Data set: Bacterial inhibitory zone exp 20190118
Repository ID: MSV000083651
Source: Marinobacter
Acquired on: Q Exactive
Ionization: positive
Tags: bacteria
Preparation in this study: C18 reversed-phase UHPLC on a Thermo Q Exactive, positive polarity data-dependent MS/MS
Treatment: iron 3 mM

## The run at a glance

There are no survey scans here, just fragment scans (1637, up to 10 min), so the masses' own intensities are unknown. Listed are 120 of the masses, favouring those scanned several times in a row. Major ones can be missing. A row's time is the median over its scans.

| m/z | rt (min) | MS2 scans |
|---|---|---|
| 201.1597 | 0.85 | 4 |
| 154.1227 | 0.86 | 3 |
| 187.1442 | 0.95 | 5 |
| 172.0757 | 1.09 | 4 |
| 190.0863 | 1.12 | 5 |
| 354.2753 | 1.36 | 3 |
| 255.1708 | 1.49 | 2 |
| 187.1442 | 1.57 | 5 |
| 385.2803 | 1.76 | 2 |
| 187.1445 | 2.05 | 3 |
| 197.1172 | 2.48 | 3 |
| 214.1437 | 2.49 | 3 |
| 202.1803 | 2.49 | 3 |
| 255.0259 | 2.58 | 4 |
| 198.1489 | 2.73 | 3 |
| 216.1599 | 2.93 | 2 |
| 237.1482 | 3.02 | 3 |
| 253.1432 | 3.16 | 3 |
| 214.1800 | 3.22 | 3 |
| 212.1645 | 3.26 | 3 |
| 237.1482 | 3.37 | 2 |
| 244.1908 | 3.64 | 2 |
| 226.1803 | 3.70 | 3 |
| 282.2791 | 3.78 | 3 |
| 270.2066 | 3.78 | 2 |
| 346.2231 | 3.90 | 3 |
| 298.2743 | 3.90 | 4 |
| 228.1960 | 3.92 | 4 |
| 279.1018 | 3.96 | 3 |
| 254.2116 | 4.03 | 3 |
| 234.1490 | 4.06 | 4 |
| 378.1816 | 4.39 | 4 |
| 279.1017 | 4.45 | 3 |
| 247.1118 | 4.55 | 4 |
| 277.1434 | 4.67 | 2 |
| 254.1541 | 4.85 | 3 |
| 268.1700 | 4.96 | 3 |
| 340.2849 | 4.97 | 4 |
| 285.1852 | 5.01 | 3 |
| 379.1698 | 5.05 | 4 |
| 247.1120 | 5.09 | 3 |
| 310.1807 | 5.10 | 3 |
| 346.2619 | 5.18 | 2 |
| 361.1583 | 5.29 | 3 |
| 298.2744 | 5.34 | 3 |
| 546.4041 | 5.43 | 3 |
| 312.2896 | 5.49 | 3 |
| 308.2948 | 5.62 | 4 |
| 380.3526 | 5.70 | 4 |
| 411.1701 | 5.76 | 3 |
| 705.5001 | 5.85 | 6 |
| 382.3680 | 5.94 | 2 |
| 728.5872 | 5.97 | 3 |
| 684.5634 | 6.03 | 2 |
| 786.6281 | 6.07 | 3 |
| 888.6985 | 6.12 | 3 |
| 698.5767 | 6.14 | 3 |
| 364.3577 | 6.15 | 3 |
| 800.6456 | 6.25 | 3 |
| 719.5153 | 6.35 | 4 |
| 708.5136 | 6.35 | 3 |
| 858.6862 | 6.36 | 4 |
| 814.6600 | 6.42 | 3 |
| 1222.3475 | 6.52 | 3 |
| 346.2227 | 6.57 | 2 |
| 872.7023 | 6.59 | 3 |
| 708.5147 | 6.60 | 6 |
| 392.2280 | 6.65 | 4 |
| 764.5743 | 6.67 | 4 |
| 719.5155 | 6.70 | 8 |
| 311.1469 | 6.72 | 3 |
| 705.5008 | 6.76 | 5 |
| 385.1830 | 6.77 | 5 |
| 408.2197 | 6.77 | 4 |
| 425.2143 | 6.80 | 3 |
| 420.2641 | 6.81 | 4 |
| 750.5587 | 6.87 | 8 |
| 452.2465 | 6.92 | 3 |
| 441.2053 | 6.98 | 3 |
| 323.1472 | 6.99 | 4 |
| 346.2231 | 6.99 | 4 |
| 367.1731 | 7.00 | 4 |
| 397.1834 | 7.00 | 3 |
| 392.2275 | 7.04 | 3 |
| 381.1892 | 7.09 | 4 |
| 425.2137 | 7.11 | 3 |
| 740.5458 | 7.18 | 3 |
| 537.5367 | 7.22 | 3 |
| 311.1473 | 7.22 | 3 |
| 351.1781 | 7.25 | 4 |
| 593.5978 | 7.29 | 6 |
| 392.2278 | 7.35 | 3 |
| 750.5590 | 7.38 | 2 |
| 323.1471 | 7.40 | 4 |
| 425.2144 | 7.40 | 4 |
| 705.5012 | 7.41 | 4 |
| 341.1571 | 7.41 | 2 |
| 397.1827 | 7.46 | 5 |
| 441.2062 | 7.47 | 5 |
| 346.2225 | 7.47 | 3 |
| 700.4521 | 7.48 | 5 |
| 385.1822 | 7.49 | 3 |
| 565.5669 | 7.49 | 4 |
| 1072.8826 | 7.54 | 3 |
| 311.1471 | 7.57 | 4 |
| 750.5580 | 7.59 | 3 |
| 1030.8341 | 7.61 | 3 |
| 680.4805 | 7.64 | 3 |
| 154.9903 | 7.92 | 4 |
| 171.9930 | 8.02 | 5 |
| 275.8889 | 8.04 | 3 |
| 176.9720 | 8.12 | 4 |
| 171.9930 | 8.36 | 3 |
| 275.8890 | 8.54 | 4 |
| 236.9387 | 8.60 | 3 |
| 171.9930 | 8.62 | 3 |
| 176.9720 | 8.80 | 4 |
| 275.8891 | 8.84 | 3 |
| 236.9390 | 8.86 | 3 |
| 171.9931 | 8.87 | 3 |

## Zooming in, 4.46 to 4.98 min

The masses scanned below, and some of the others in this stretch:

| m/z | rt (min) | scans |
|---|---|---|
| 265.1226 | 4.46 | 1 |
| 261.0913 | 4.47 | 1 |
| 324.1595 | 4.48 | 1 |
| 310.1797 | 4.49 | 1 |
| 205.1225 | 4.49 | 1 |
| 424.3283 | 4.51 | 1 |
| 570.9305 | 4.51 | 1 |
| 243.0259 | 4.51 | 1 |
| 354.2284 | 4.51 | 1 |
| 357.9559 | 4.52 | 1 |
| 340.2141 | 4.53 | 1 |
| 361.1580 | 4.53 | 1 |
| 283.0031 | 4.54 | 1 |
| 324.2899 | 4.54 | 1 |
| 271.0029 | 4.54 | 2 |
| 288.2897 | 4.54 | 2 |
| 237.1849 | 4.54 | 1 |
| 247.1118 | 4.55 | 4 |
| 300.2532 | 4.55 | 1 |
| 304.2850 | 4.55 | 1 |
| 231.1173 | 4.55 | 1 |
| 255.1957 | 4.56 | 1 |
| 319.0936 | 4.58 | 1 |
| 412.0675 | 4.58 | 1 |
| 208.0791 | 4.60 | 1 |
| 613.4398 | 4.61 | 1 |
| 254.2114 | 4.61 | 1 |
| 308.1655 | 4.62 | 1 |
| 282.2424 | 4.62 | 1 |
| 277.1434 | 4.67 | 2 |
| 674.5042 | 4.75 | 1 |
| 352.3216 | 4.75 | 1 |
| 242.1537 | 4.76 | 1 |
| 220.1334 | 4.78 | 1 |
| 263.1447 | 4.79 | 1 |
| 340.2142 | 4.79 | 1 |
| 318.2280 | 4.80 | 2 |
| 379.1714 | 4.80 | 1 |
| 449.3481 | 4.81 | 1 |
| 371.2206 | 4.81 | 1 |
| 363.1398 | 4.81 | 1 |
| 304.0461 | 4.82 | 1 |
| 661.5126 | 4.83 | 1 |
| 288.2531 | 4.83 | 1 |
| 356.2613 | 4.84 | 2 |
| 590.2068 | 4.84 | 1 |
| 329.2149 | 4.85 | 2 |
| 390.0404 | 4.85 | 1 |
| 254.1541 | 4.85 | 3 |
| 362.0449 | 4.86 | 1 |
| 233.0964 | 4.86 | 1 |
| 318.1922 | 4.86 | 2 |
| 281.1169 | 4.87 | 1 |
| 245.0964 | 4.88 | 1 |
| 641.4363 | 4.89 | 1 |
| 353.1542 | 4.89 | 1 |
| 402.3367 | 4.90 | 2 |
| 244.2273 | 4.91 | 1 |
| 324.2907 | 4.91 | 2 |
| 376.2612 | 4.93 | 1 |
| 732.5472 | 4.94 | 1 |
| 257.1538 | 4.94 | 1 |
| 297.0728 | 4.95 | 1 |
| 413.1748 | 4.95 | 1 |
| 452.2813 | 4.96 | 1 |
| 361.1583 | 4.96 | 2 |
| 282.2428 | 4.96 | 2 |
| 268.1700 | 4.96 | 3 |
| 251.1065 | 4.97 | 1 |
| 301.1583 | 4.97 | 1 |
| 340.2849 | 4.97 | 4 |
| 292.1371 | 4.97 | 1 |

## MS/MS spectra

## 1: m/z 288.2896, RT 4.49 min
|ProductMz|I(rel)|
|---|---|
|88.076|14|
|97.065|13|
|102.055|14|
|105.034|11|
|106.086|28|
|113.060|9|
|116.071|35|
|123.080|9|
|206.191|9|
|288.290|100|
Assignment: Best ion formula, uncertain: C17H38NO2+.

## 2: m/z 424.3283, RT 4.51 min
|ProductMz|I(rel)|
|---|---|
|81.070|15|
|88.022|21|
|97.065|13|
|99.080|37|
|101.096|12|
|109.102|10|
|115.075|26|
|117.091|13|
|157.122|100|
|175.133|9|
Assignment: [M+NH4]+ of C21H42O7; best candidate, uncertain: C=CCOCC(C)OCC(C)OCC(C)OCC(C)OCC(C)OCC(C)O. Confidence 0.59. Likely class: Organooxygen compounds.
Peak formulas, by exact mass:
  81.070 C6H9+
  97.065 C6H9O+
  99.080 C6H11O+
  101.096 C6H13O+
  109.102 C8H13+
  115.075 C6H11O2+
  117.091 C6H13O2+
  157.122 C9H17O2+
  175.133 C9H19O3+
Chance of each structure for C21H42O7 [M+NH4]+:
  C=CCOCC(C)OCC(C)OCC(C)OCC(C)OCC(C)OCC(C)O: 59%
  none of these: 41%

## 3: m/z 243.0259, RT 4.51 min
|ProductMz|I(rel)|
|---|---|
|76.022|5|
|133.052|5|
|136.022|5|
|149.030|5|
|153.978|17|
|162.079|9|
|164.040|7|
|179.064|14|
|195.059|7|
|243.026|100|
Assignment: C9H11N2O2S2+; most likely C9H10N2O2S2 as [M+H]+. No structure assigned. Confidence 0.84.
Peak formulas, by exact mass:
  76.022 C2H6NS+
  133.052 C8H7NO+•
  136.022 C7H6NS+
  149.030 C8H7NS+•
  153.978 C6H4NS2+
  162.079 C9H10N2O+•
  164.040 C8H8N2S+•
  179.064 C9H11N2S+
  195.059 C9H11N2OS+
  243.026 C9H11N2O2S2+ (precursor)

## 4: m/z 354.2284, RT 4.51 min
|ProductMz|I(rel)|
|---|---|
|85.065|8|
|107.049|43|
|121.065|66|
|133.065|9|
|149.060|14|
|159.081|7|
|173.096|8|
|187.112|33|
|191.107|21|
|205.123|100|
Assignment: C19H32NO5+; most likely C19H28O5 as [M+NH4]+. No structure assigned. Confidence 0.87.
Peak formulas, by exact mass:
  85.065 C5H9O+
  107.049 C7H7O+
  121.065 C8H9O+
  133.065 C9H9O+
  149.060 C9H9O2+
  159.081 C11H11O+
  173.096 C12H13O+
  187.112 C13H15O+
  191.107 C12H15O2+
  205.123 C13H17O2+

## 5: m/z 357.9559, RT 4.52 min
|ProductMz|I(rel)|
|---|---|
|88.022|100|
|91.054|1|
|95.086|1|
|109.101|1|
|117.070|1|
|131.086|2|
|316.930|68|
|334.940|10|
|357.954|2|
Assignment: Tentative formulas, best first: C7H9N3O8PS2+ 0.14; C13H13BrNO2S2+ 0.11. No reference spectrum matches.

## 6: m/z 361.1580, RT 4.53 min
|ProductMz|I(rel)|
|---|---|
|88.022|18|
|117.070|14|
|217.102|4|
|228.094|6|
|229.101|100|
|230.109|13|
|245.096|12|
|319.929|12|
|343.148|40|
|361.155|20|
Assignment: C27H21O+; most likely C27H20O as [M+H]+. No structure assigned. Confidence 0.78.
Peak formulas, by exact mass:
  117.070 C9H9+
  217.102 C17H13+
  229.101 C18H13+
  230.109 C18H14+•
  245.096 C18H13O+
  343.148 C27H19+
  361.155 C27H21O+ (precursor)

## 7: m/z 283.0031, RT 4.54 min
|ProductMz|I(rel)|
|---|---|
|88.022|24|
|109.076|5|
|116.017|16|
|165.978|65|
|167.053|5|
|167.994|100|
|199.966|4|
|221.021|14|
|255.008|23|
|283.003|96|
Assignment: C11H11N2OS3+; most likely C11H10N2OS3 as [M+H]+. No structure assigned. Confidence 0.99. Likely class: Benzothiazoles.
Peak formulas, by exact mass:
  88.022 C3H6NS+
  116.017 C4H6NOS+
  165.978 C7H4NS2+
  167.994 C7H6NS2+
  221.021 C10H9N2S2+
  255.008 C10H11N2S3+
  283.003 C11H11N2OS3+ (precursor)
Chance of each structure for C11H10N2OS3 [M+H]+:
  O=C1SCCC1NSc1nc2ccccc2s1 (in silico): 10%
  none of these: 90%

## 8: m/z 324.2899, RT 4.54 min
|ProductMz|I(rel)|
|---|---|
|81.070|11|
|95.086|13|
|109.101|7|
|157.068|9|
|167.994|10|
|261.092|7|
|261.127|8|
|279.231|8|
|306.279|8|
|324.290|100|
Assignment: Composition C20H38NO2+; not identified further. Confidence 0.98.
Peak formulas, by exact mass:
  81.070 C6H9+
  95.086 C7H11+
  109.101 C8H13+
  279.231 C18H31O2+
  306.279 C20H36NO+
  324.290 C20H38NO2+ (precursor)

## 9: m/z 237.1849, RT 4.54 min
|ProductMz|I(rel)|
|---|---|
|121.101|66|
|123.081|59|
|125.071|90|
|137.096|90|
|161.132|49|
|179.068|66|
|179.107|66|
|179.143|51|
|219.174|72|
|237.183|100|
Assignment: Losses from the precursor: H2O to 219.174. By mass alone: 161.132 C12H17+, 121.101 C9H13+. Formula: undetermined. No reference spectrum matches.

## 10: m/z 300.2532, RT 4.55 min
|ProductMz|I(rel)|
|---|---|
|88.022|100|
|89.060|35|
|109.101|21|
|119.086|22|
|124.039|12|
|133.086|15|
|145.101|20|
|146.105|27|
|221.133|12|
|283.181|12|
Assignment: Best ion formula, uncertain: C17H34NO3+. This ion alone may not settle the call.

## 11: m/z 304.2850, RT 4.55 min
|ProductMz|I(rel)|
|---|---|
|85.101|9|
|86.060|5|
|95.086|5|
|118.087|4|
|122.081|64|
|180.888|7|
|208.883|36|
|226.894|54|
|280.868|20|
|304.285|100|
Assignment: Composition C17H38NO3+; not identified further. This scan alone may not settle the call.

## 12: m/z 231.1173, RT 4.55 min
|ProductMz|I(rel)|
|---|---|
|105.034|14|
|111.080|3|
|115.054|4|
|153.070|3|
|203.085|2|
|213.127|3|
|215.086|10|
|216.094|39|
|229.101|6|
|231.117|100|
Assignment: Composition C18H15+; not identified further. Confidence 0.91.
Peak formulas, by exact mass:
  115.054 C9H7+
  153.070 C12H9+
  203.085 C16H11+
  215.086 C17H11+
  216.094 C17H12+•
  231.117 C18H15+ (precursor)

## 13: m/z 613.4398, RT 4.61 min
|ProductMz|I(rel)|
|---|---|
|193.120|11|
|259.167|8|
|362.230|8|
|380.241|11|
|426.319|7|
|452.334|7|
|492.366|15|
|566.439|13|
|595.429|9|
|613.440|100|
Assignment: Losses from the precursor: H2O to 595.429. Formula: undetermined. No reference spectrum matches.

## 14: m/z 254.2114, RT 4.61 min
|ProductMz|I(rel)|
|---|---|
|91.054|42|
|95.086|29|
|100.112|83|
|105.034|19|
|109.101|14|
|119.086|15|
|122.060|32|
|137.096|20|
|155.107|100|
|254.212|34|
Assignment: Composition C15H28NO2+; not identified further. Confidence 0.99.
Peak formulas, by exact mass:
  91.054 C7H7+
  95.086 C7H11+
  100.112 C6H14N+
  105.034 C7H5O+
  109.101 C8H13+
  119.086 C9H11+
  122.060 C7H8NO+
  137.096 C9H13O+
  155.107 C9H15O2+
  254.212 C15H28NO2+ (precursor)

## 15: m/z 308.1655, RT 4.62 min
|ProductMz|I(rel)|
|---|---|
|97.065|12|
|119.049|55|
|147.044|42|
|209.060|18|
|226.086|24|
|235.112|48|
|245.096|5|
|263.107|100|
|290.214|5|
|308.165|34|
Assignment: Composition C20H22NO2+; not identified further. Confidence 0.94.
Peak formulas, by exact mass:
  97.065 C6H9O+
  119.049 C8H7O+
  147.044 C9H7O2+
  209.060 C14H9O2+
  226.086 C14H12NO2+
  235.112 C17H15O+
  245.096 C18H13O+
  263.107 C18H15O2+
  308.165 C20H22NO2+ (precursor)

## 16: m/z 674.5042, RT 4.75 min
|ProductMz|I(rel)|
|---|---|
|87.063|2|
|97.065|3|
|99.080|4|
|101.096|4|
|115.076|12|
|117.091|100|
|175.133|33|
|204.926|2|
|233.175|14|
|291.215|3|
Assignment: [M+NH4]+ of C33H68O12, probably PPG (11), CC(O)COC(C)COC(C)COC(C)COC(C)COC(C)COC(C)COC(C)COC(C)COC(C)COC(C)CO. Confidence 0.71. Likely class: Organooxygen compounds.
Peak formulas, by exact mass:
  99.080 C6H11O+
  115.076 C6H11O2+
  117.091 C6H13O2+
  175.133 C9H19O3+
  233.175 C12H25O4+
Chance of each structure for C33H68O12 [M+NH4]+:
  PPG (11), CC(O)COC(C)COC(C)COC(C)COC(C)COC(C)COC(C)COC(C)COC(C)COC(C)COC(C)CO: 71%
  none of these: 29%

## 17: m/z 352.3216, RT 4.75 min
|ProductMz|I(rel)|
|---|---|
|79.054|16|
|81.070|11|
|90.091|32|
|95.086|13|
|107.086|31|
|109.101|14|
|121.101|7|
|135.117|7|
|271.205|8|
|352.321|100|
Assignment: Best ion formula, uncertain: C22H42NO2+. Confidence 0.82.
Peak formulas, by exact mass:
  79.054 C6H7+
  81.070 C6H9+
  90.091 C4H12NO+
  95.086 C7H11+
  107.086 C8H11+
  109.101 C8H13+
  121.101 C9H13+
  135.117 C10H15+
  352.321 C22H42NO2+ (precursor)

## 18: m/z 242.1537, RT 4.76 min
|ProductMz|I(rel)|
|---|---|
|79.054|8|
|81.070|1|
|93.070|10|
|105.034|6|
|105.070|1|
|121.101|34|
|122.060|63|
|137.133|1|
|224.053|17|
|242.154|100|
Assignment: Composition C16H20NO+; not identified further. Confidence 1.00. Likely class: Benzene and substituted derivatives.
Peak formulas, by exact mass:
  79.054 C6H7+
  93.070 C7H9+
  105.034 C7H5O+
  121.101 C9H13+
  122.060 C7H8NO+
  242.154 C16H20NO+ (precursor)

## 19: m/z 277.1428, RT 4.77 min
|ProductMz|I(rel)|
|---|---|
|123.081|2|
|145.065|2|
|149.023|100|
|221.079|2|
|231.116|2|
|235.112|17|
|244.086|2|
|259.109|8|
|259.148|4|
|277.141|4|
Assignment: Best ion formula, uncertain: C16H21O4+. This spectrum alone may not be enough to confirm it. Confidence 0.71.
Peak formulas, by exact mass:
  149.023 C8H5O3+
  277.141 C16H21O4+ (precursor)

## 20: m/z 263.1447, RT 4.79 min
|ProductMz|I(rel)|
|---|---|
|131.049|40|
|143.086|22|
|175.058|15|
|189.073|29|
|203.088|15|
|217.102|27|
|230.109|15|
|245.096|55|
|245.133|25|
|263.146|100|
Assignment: Losses from the precursor: C2H6O to 217.102. By mass alone: 143.086 C11H11+. Formula: undetermined. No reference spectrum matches.

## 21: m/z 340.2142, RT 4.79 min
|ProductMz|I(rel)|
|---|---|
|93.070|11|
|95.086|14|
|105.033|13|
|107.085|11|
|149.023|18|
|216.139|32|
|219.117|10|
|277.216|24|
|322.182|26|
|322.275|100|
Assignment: By mass alone: 107.085 C8H11+, 95.086 C7H11+, 93.070 C7H9+. Formula: undetermined. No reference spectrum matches.

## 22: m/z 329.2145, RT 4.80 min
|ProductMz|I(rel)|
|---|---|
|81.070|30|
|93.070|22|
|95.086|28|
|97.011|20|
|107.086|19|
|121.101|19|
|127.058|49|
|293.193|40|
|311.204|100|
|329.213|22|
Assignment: Best ion formula, uncertain: C18H33O3S+. Confidence 0.76.
Peak formulas, by exact mass:
  81.070 C6H9+
  93.070 C7H9+
  95.086 C7H11+
  97.011 C5H5S+
  107.086 C8H11+
  121.101 C9H13+
  127.058 C7H11S+
  293.193 C18H29OS+
  311.204 C18H31O2S+
  329.213 C18H33O3S+ (precursor)

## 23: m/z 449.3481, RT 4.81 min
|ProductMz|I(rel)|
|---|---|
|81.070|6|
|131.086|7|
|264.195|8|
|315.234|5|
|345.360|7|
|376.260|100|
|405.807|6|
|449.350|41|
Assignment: Best ion formula, uncertain: C25H45N4O3+. Confidence 0.59.
Peak formulas, by exact mass:
  81.070 C6H9+
  131.086 C10H11+
  264.195 C16H26NO2+
  376.260 C21H34N3O3+
  449.350 C25H45N4O3+ (precursor)
Chance of each structure for C25H44N4O3 [M+H]+:
  CCNC(=NCC(c1cccc(OC)c1)N(CC)CC)NCCCOCC1CCOCC1: 16%
  none of these: 84%

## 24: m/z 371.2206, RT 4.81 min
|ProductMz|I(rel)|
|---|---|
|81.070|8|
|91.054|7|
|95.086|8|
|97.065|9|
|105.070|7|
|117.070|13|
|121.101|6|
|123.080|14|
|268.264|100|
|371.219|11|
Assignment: Best ion formula, uncertain: C23H31O4+. Much of the strong signal is not assigned to this ion.

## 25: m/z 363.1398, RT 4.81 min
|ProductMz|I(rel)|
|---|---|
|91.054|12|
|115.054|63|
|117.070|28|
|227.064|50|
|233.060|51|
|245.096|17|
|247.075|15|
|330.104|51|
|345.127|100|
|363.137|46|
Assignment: Best ion formula, uncertain: C18H23N2O4S+. Confidence 0.61.
Peak formulas, by exact mass:
  91.054 C7H7+
  115.054 C9H7+
  117.070 C9H9+
  227.064 C13H11N2S+
  245.096 C10H17N2O3S+
  330.104 C17H18N2O3S+•
  345.127 C18H21N2O3S+
  363.137 C18H23N2O4S+ (precursor)

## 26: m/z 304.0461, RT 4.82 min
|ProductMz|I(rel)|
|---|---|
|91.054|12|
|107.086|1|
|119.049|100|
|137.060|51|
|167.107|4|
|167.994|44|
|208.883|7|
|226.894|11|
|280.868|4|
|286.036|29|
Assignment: C15H14NO2S2+; most likely C15H13NO2S2 as [M+H]+. No structure assigned. Confidence 0.97. Likely class: Benzothiazoles.
Peak formulas, by exact mass:
  91.054 C7H7+
  119.049 C8H7O+
  137.060 C8H9O2+
  167.994 C7H6NS2+
  286.036 C15H12NOS2+

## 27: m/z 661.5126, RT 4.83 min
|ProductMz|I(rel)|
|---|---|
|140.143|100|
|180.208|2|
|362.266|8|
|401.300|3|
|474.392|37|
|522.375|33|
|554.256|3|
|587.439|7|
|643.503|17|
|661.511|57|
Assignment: Losses from the precursor: H2O to 643.503. By mass alone: 140.143 C9H18N+. Tentative formulas, best first: C37H70N2NaO6+ 0.08. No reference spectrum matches.

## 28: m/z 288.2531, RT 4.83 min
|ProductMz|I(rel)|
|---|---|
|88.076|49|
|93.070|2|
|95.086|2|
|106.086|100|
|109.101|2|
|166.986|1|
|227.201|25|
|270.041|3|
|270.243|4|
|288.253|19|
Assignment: [M+H]+ of C16H33NO3: Lauryl diethanolamide, CCCCCCCCCCCC(=O)N(CCO)CCO, or an isomer much like it. Confidence 0.99.
Peak formulas, by exact mass:
  88.076 C4H10NO+
  106.086 C4H12NO2+
  227.201 C14H27O2+
  270.243 C16H32NO2+
  288.253 C16H34NO3+ (precursor)
Chance of each structure for C16H33NO3 [M+H]+:
  Lauryl diethanolamide, CCCCCCCCCCCC(=O)N(CCO)CCO: 16%
  none of these: 84%

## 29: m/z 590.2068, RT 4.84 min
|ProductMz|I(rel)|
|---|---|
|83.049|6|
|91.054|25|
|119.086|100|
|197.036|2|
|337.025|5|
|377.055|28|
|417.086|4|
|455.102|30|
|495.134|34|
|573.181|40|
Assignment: Losses from the precursor: NH3 to 573.181. Tentative formulas, best first: C25H36NO15+ 0.73. The first would be C25H32O15 as [M+NH4]+. Assuming C25H36NO15+: assigned product ions: 573.181 C25H33O15+, 495.134 C19H27O15+, 455.102 C16H23O15+, 417.086 C13H21O15+, 377.055 C10H17O15+, 119.086 C9H11+, 91.054 C7H7+, 83.049 C5H7O+. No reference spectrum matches.

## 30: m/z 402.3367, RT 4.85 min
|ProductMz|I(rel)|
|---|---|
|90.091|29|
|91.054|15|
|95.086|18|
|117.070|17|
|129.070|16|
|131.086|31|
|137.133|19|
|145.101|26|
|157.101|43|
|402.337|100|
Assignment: C26H44NO2+; most likely C26H43NO2 as [M+H]+. No structure assigned. Confidence 0.72.
Peak formulas, by exact mass:
  90.091 C4H12NO+
  91.054 C7H7+
  95.086 C7H11+
  117.070 C9H9+
  129.070 C10H9+
  131.086 C10H11+
  137.133 C10H17+
  145.101 C11H13+
  157.101 C12H13+
  402.337 C26H44NO2+ (precursor)

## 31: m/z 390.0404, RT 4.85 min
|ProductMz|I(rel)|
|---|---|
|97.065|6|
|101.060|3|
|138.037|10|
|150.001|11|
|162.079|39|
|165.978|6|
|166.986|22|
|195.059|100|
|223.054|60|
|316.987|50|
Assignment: C17H16N3O2S3+; most likely C17H15N3O2S3 as [M+H]+. No structure assigned. Confidence 0.84.
Peak formulas, by exact mass:
  97.065 C6H9O+
  138.037 C7H8NS+
  150.001 C7H4NOS+
  162.079 C9H10N2O+•
  165.978 C7H4NS2+
  166.986 C7H5NS2+•
  195.059 C9H11N2OS+
  223.054 C10H11N2O2S+
  316.987 C14H9N2OS3+

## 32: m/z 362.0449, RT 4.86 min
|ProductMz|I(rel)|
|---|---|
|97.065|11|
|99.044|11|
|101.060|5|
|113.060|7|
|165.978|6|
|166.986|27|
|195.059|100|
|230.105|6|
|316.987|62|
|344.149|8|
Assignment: Losses from the precursor: C2H7N to 316.987. By mass alone: 113.060 C6H9O2+, 101.060 C5H9O2+. Tentative formulas, best first: C15H12N3O6S+ 0.15. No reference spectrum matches.

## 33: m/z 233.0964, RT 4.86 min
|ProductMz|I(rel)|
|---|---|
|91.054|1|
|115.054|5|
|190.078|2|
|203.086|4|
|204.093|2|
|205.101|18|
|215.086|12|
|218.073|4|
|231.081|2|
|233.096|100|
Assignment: Composition C17H13O+; not identified further. Confidence 1.00.
Peak formulas, by exact mass:
  91.054 C7H7+
  115.054 C9H7+
  190.078 C15H10+•
  203.086 C16H11+
  205.101 C16H13+
  215.086 C17H11+
  218.073 C16H10O+•
  233.096 C17H13O+ (precursor)

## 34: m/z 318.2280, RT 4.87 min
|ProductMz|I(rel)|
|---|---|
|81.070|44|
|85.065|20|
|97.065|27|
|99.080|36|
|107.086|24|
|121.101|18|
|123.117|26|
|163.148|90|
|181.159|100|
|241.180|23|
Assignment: C16H32NO5+; most likely C16H28O5 as [M+NH4]+. No structure assigned. This scan alone may not settle the call. Confidence 0.84.
Peak formulas, by exact mass:
  81.070 C6H9+
  85.065 C5H9O+
  97.065 C6H9O+
  99.080 C6H11O+
  107.086 C8H11+
  121.101 C9H13+
  123.117 C9H15+
  163.148 C12H19+
  181.159 C12H21O+
  241.180 C14H25O3+

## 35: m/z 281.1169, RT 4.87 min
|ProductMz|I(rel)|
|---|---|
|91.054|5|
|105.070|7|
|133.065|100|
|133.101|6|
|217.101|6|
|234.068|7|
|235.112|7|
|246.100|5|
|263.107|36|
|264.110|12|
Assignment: Composition C18H17O3+; not identified further. Confidence 1.00.
Peak formulas, by exact mass:
  91.054 C7H7+
  105.070 C8H9+
  133.065 C9H9O+
  133.101 C10H13+
  217.101 C17H13+
  235.112 C17H15O+
  263.107 C18H15O2+

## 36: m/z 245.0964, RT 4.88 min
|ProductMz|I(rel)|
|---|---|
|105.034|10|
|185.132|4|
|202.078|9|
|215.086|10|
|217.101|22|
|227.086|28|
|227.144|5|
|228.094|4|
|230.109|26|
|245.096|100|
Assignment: C18H13O+; most likely C18H12O as [M+H]+. No structure assigned. Confidence 0.90.
Peak formulas, by exact mass:
  105.034 C7H5O+
  202.078 C16H10+•
  215.086 C17H11+
  217.101 C17H13+
  227.086 C18H11+
  228.094 C18H12+•
  245.096 C18H13O+ (precursor)

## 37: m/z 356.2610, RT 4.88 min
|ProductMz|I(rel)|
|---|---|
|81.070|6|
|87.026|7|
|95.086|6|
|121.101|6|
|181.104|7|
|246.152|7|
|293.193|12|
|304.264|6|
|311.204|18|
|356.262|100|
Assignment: Losses from the precursor: C2H7N to 311.204. Tentative formulas, best first: C20H38NO2S+ 0.90. The first would be C20H37NO2S as [M+H]+. Assuming C20H38NO2S+: assigned product ions: 311.204 C18H31O2S+, 304.264 C20H34NO+, 293.193 C18H29OS+, 246.152 C12H24NO2S+, 181.104 C11H17S+, 121.101 C9H13+, 95.086 C7H11+, 87.026 C4H7S+, 81.070 C6H9+. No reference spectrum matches.

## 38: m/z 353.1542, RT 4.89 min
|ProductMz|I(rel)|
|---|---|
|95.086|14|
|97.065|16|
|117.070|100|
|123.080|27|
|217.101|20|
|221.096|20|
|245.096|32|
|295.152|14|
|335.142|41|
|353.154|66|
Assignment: By mass alone: 117.070 C9H9+, 95.086 C7H11+. Formula: undetermined. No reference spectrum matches.

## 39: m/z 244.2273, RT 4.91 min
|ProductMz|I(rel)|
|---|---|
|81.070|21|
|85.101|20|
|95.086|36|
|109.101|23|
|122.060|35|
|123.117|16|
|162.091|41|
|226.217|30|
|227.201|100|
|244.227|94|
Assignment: [M+H]+ of C14H29NO2; a weak lead is N-(3-hydroxypropyl)undecanamide, CCCCCCCCCCC(=O)NCCCO or something close to it. Confidence 0.52. Likely class: Organonitrogen compounds.
Peak formulas, by exact mass:
  81.070 C6H9+
  85.101 C6H13+
  95.086 C7H11+
  109.101 C8H13+
  123.117 C9H15+
  226.217 C14H28NO+
  227.201 C14H27O2+
  244.227 C14H30NO2+ (precursor)

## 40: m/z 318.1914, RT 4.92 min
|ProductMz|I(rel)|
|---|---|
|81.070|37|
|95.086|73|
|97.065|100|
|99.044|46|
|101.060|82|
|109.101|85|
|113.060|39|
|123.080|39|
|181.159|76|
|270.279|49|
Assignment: Best ion formula, uncertain: C15H28NO6+. Confidence 0.56.
Peak formulas, by exact mass:
  81.070 C6H9+
  95.086 C7H11+
  97.065 C6H9O+
  99.044 C5H7O2+
  101.060 C5H9O2+
  109.101 C8H13+
  113.060 C6H9O2+
  181.159 C12H21O+

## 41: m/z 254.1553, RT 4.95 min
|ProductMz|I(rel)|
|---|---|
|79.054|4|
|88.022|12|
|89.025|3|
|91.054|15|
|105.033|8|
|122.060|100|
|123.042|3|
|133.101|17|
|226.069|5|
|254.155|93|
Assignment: [M+H]+ of C17H19NO; best candidate, uncertain: N-(2-methyl-1-phenylpropan-2-yl)benzamide, CC(C)(Cc1ccccc1)NC(=O)c1ccccc1. Confidence 0.59. Likely class: Benzene and substituted derivatives.
Peak formulas, by exact mass:
  79.054 C6H7+
  91.054 C7H7+
  105.033 C7H5O+
  122.060 C7H8NO+
  133.101 C10H13+
  254.155 C17H20NO+ (precursor)
Chance of each structure for C17H19NO [M+H]+:
  N-(2-methyl-1-phenylpropan-2-yl)benzamide, CC(C)(Cc1ccccc1)NC(=O)c1ccccc1: 59%
  none of these: 41%

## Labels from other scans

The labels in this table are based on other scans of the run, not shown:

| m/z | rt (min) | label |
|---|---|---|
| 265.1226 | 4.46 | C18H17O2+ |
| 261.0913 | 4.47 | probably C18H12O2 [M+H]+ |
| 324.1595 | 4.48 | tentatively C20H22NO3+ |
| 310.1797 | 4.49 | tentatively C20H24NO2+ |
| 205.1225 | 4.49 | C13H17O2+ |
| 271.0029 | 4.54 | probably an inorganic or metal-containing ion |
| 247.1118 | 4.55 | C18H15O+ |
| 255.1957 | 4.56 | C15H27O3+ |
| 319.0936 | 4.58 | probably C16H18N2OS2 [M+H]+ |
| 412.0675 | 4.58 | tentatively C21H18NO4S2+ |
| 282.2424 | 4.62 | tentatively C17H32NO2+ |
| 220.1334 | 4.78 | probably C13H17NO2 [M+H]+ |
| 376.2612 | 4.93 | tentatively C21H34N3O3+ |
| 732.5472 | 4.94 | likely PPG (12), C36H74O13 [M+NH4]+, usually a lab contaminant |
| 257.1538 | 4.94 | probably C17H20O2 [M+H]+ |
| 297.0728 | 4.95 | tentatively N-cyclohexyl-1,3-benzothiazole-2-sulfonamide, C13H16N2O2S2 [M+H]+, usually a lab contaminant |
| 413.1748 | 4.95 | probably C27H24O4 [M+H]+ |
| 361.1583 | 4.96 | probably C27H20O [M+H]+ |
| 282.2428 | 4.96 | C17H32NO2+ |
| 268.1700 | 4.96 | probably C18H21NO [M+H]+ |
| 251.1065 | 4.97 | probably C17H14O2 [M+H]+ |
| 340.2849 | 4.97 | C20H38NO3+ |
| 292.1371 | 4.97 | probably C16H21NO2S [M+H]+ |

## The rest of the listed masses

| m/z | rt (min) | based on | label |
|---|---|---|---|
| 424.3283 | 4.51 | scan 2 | tentatively C=CCOCC(C)OCC(C)OCC(C)OCC(C)OCC(C)OCC(C)O, C21H42O7 [M+NH4]+, usually a lab contaminant |
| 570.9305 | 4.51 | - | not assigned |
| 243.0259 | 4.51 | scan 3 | probably C9H10N2O2S2 [M+H]+ |
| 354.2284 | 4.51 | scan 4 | probably C19H28O5 [M+NH4]+ |
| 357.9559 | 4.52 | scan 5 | not assigned |
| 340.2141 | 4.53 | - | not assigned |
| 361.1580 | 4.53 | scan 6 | probably C27H20O [M+H]+ |
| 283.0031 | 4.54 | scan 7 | probably C11H10N2OS3 [M+H]+ |
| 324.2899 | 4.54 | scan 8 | C20H38NO2+ |
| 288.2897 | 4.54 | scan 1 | tentatively C17H38NO2+ |
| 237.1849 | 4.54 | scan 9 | not assigned |
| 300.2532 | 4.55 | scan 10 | tentatively C17H34NO3+ |
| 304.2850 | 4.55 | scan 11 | probably C17H38NO3+ |
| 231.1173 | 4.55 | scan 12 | C18H15+ |
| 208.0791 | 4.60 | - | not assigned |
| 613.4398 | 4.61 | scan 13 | not assigned |
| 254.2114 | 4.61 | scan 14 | C15H28NO2+ |
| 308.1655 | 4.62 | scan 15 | C20H22NO2+ |
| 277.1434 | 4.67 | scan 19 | tentatively C16H21O4+ |
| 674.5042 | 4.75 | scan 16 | likely PPG (11), C33H68O12 [M+NH4]+, usually a lab contaminant |
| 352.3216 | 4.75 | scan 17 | tentatively C22H42NO2+ |
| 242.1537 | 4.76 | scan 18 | C16H20NO+ |
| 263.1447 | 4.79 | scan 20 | not assigned |
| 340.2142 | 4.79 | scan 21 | not assigned |
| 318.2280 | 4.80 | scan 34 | probably C16H28O5 [M+NH4]+ |
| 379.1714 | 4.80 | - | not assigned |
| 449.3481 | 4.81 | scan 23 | tentatively C25H45N4O3+ |
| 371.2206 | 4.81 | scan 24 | tentatively C23H31O4+ (the spectrum may be mixed) |
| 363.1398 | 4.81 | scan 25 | tentatively C18H23N2O4S+ |
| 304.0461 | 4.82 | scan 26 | probably C15H13NO2S2 [M+H]+ |
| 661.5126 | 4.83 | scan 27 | not assigned |
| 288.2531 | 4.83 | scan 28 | Lauryl diethanolamide or an isomer, C16H33NO3 [M+H]+, usually a lab contaminant |
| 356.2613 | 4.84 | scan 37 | not assigned |
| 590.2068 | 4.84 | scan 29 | not assigned |
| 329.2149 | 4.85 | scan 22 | tentatively C18H33O3S+ |
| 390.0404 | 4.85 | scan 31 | probably C17H15N3O2S3 [M+H]+ |
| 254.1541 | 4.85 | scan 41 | tentatively N-(2-methyl-1-phenylpropan-2-yl)benzamide, C17H19NO [M+H]+ |
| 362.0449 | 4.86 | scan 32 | not assigned |
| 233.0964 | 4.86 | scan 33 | C17H13O+ |
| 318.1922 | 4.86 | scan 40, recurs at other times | tentatively C15H28NO6+ (perhaps background, or a peak's tail) |
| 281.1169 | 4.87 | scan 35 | C18H17O3+ |
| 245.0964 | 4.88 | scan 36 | probably C18H12O [M+H]+ |
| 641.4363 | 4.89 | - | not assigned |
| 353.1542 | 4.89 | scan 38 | not assigned |
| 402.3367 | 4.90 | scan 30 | probably C26H43NO2 [M+H]+ |
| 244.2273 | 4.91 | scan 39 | tentatively N-(3-hydroxypropyl)undecanamide or an isomer, C14H29NO2 [M+H]+ |
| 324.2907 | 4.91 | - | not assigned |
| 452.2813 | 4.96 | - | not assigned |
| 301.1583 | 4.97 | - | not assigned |